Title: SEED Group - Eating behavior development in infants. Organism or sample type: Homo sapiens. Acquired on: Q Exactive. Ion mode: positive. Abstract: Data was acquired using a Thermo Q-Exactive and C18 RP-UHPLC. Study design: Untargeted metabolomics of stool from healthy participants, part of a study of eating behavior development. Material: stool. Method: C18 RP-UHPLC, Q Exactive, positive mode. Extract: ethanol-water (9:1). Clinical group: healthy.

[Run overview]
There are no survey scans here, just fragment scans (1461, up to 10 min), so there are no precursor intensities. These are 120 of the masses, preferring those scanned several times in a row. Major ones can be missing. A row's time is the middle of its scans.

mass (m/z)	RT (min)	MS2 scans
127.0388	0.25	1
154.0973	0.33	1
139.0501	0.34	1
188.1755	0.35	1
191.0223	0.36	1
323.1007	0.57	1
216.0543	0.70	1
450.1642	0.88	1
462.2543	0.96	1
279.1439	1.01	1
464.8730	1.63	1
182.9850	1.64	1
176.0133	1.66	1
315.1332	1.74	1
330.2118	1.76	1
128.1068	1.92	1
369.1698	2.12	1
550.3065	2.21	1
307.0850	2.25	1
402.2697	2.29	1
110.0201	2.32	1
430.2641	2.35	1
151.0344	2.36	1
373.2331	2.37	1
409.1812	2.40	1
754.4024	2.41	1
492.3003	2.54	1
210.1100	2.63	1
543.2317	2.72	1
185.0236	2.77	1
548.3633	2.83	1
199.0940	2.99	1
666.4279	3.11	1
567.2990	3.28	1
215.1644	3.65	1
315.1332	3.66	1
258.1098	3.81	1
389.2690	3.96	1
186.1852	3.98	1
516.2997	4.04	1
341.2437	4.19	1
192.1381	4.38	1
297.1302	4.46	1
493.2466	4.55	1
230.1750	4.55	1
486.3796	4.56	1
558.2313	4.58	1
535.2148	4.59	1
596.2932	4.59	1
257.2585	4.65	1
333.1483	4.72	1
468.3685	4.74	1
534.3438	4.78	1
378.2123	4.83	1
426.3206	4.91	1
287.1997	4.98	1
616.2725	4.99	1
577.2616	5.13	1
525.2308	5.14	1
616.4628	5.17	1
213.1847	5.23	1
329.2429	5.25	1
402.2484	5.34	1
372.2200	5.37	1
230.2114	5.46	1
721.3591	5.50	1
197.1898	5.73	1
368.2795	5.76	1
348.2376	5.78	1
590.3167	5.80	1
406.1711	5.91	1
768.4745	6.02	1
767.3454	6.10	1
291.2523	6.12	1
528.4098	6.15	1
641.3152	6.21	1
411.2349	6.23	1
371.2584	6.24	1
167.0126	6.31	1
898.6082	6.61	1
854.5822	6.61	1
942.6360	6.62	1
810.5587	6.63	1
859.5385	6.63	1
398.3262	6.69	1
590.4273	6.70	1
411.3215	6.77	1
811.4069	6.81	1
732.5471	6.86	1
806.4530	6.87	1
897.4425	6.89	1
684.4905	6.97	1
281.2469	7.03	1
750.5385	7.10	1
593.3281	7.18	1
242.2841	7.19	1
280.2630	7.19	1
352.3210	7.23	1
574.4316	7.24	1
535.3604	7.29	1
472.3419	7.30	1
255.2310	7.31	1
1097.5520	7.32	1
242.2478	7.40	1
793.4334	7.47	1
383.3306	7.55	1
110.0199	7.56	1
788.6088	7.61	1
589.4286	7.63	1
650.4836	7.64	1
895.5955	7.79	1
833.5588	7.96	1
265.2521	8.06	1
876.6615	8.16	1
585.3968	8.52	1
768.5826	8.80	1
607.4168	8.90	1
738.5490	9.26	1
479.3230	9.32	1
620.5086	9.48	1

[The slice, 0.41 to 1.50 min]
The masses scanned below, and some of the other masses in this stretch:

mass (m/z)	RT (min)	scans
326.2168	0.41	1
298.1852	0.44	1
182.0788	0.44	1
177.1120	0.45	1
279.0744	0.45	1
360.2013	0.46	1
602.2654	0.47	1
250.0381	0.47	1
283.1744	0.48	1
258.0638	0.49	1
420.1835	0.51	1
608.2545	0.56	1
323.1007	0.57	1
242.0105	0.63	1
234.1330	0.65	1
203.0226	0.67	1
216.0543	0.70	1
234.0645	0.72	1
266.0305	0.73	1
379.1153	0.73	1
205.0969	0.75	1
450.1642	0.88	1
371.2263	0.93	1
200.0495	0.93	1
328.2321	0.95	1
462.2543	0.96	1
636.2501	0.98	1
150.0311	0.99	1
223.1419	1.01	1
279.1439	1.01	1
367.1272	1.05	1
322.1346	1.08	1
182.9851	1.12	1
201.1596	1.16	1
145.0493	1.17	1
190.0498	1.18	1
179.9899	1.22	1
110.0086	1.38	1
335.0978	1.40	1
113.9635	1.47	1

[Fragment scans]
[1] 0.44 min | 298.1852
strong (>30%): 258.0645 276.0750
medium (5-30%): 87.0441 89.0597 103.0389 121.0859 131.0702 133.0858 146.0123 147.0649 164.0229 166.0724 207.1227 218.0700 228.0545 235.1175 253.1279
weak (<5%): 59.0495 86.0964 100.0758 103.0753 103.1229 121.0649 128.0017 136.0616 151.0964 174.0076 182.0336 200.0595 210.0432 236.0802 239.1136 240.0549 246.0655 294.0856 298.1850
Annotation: Best ion formula, uncertain: C12H28NO7+. A better scan would help confirm this. Some main peaks are unassigned, so the spectrum may be mixed.

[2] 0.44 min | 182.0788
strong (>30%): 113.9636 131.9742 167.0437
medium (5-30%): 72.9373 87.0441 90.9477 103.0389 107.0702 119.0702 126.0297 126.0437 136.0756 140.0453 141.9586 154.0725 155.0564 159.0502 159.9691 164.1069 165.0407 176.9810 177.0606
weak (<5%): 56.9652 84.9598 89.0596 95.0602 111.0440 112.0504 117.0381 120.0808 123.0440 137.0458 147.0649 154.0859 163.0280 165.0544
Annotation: The ion is C7H13NNaO3+. This ion alone may not settle the call.

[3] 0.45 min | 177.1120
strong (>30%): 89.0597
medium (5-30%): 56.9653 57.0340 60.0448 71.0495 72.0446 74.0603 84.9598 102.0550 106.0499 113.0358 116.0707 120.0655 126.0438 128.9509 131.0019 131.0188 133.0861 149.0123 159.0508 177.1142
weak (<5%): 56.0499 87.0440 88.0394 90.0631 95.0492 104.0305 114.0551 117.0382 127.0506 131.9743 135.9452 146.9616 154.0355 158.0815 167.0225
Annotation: The ion is C8H17O4+. May be an in-source fragment. Some main peaks are unassigned, so the spectrum may be mixed.

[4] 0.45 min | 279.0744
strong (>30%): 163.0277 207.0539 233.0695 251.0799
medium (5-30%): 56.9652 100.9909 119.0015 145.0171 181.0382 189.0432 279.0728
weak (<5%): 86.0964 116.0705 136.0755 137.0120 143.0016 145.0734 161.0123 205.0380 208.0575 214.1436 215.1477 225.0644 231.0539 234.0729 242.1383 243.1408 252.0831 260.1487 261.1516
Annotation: Reads as metal adduct ion.

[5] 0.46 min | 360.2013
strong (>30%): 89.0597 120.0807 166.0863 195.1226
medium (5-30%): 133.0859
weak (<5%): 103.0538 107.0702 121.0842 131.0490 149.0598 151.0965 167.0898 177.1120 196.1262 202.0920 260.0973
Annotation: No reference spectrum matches. Ranked ion formulas (unconfirmed): C17H30NO7+ 0.87. If C17H30NO7+: assigned product ions: 195.1226 C8H19O5+, 177.1120 C8H17O4+, 166.0863 C9H12NO2+, 107.0702 C4H11O3+, 89.0597 C4H9O2+.

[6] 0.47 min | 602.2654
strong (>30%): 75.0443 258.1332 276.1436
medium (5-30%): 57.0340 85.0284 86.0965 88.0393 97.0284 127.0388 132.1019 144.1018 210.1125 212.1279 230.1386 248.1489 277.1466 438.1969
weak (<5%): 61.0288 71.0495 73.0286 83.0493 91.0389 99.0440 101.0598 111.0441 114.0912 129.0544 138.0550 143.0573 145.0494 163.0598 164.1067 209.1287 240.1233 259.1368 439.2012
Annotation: Ion C24H44NO16+, likely [M+H]+ of C24H43NO16; structure open.
Peaks: m/z 57.0340 C3H5O+; m/z 75.0443 C3H7O2+; m/z 85.0284 C4H5O2+; m/z 86.0965 C5H12N+; m/z 88.0393 C3H6NO2+; m/z 91.0389 C3H7O3+; m/z 97.0284 C5H5O2+; m/z 127.0388 C6H7O3+; m/z 129.0544 C6H9O3+; m/z 132.1019 C6H14NO2+; m/z 144.1018 C7H14NO2+; m/z 210.1125 C11H16NO3+; m/z 212.1279 C11H18NO3+; m/z 230.1386 C11H20NO4+; m/z 248.1489 C11H22NO5+; m/z 258.1332 C12H20NO5+; m/z 276.1436 C12H22NO6+; m/z 438.1969 C18H32NO11+

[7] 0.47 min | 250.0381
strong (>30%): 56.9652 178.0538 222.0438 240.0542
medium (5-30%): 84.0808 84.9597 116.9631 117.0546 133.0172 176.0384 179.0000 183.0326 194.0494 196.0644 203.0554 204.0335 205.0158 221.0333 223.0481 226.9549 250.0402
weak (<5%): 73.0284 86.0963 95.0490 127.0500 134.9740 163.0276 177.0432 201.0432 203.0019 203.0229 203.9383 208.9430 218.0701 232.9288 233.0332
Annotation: Reads as calcium adduct ion (CaC10H12NO4+).

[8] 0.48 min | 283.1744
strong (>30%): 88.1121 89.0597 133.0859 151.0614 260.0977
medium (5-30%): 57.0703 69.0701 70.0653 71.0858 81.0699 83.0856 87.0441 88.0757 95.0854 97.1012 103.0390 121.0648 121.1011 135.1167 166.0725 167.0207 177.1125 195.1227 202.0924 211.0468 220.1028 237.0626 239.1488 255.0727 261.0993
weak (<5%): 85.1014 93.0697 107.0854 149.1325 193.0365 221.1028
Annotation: Tentatively Hexaethylene glycol, OCCOCCOCCOCCOCCOCCO (C12H26O7, [M+H]+).

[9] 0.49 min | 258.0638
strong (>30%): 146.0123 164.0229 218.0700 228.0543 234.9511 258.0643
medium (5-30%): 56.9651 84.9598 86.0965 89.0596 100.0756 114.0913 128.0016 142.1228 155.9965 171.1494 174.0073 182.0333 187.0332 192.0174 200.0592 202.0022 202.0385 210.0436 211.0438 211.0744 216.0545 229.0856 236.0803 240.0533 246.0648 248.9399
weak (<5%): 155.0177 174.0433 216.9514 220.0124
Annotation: Reads as calcium adduct ion (CaC9H16NO5+).

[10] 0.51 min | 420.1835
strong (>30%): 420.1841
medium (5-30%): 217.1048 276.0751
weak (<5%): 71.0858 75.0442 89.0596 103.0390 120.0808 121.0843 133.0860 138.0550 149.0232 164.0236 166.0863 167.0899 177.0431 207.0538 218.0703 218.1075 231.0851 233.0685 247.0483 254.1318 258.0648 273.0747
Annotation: Best ion formula, uncertain: C16H31NNaO10+. This ion alone may not settle the call.
Peaks: m/z 89.0596 C4H9O2+; m/z 103.0390 C4H7O3+; m/z 120.0808 C8H10N+; m/z 138.0550 C7H8NO2+; m/z 166.0863 C9H12NO2+; m/z 217.1048 C8H18NaO5+; m/z 420.1841 precursor

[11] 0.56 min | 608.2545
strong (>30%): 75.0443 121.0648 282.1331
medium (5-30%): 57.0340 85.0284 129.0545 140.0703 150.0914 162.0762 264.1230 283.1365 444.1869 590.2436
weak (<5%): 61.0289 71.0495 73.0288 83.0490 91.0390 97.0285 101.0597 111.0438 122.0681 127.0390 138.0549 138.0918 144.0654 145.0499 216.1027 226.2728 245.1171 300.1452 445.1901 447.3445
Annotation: The ion is C26H42NO15+.
Peaks: m/z 57.0340 C3H5O+; m/z 71.0495 C4H7O+; m/z 73.0288 C3H5O2+; m/z 75.0443 C3H7O2+; m/z 85.0284 C4H5O2+; m/z 97.0285 C5H5O2+; m/z 121.0648 C8H9O+; m/z 129.0545 C6H9O3+; m/z 140.0703 C7H10NO2+; m/z 150.0914 C9H12NO+; m/z 162.0762 C6H12NO4+; m/z 264.1230 C14H18NO4+; m/z 282.1331 C14H20NO5+; m/z 444.1869 C20H30NO10+; m/z 590.2436 C26H40NO14+

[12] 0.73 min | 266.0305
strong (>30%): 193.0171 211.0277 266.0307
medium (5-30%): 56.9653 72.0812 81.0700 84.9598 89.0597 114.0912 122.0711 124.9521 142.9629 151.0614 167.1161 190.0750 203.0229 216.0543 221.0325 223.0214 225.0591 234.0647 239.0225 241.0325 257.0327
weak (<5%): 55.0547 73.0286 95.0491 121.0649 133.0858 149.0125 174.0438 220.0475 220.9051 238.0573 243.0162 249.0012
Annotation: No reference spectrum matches. Ranked ion formulas (unconfirmed): C6H13NNaO7S+ 0.08. Low-mass fragments fit 122.0711 C6H8N3+, 95.0491 C6H7O+, 55.0547 C4H7+.

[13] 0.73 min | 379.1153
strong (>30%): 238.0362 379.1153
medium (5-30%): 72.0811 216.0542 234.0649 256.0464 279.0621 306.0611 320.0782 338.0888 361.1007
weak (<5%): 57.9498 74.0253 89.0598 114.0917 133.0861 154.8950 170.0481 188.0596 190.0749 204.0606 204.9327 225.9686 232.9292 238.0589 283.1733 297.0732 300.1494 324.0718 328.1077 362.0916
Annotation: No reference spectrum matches. Formula: undetermined. Low-mass fragments fit 89.0598 C4H9O2+, 72.0811 C4H10N+.

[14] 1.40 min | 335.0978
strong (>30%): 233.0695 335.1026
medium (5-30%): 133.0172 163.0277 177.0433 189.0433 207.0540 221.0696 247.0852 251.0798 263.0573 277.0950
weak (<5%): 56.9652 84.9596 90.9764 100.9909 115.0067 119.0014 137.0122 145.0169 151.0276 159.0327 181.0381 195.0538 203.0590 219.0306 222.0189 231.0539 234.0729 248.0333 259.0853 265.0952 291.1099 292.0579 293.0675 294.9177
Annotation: Reads as metal adduct ion.

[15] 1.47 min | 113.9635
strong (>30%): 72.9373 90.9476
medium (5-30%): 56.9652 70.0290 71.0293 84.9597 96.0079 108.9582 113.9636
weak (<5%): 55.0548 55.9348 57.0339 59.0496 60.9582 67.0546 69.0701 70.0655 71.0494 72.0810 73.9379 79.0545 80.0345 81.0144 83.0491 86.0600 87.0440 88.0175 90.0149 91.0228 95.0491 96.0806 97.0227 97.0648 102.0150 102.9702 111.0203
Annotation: Reads as iron adduct ion (FeC2H4NO+).

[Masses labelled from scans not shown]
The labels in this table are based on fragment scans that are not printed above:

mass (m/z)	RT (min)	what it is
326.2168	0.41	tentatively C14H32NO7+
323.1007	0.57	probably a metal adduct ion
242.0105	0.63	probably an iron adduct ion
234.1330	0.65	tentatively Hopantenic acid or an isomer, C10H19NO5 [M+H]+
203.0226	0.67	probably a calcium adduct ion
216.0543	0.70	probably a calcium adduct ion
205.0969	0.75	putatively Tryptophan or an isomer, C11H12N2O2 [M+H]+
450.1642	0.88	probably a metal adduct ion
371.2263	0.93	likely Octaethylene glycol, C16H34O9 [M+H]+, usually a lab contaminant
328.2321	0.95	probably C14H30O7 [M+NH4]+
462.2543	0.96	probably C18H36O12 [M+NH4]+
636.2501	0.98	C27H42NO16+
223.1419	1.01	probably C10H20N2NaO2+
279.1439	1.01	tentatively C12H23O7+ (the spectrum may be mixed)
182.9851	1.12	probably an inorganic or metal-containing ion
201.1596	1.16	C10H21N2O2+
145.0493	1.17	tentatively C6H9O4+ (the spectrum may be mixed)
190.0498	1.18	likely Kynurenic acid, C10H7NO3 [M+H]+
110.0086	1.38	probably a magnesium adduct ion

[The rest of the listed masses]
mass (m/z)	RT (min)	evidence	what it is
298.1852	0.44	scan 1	tentatively C12H28NO7+ (the spectrum may be mixed)
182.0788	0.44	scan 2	probably C7H13NNaO3+
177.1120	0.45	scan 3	probably C8H17O4+ (the spectrum may be mixed)
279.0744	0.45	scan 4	probably a metal adduct ion
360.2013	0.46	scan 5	unassigned
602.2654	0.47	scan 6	probably C24H43NO16 [M+H]+
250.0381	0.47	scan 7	probably a calcium adduct ion
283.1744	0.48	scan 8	tentatively Hexaethylene glycol, C12H26O7 [M+H]+, usually a lab contaminant
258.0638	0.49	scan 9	probably a calcium adduct ion
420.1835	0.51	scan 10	tentatively C16H31NNaO10+
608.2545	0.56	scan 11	C26H42NO15+
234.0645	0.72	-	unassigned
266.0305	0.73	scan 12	unassigned
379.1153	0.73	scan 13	unassigned
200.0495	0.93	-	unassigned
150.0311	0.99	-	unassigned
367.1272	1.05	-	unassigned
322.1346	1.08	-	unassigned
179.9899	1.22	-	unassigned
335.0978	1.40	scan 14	probably a metal adduct ion
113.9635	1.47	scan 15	probably an iron adduct ion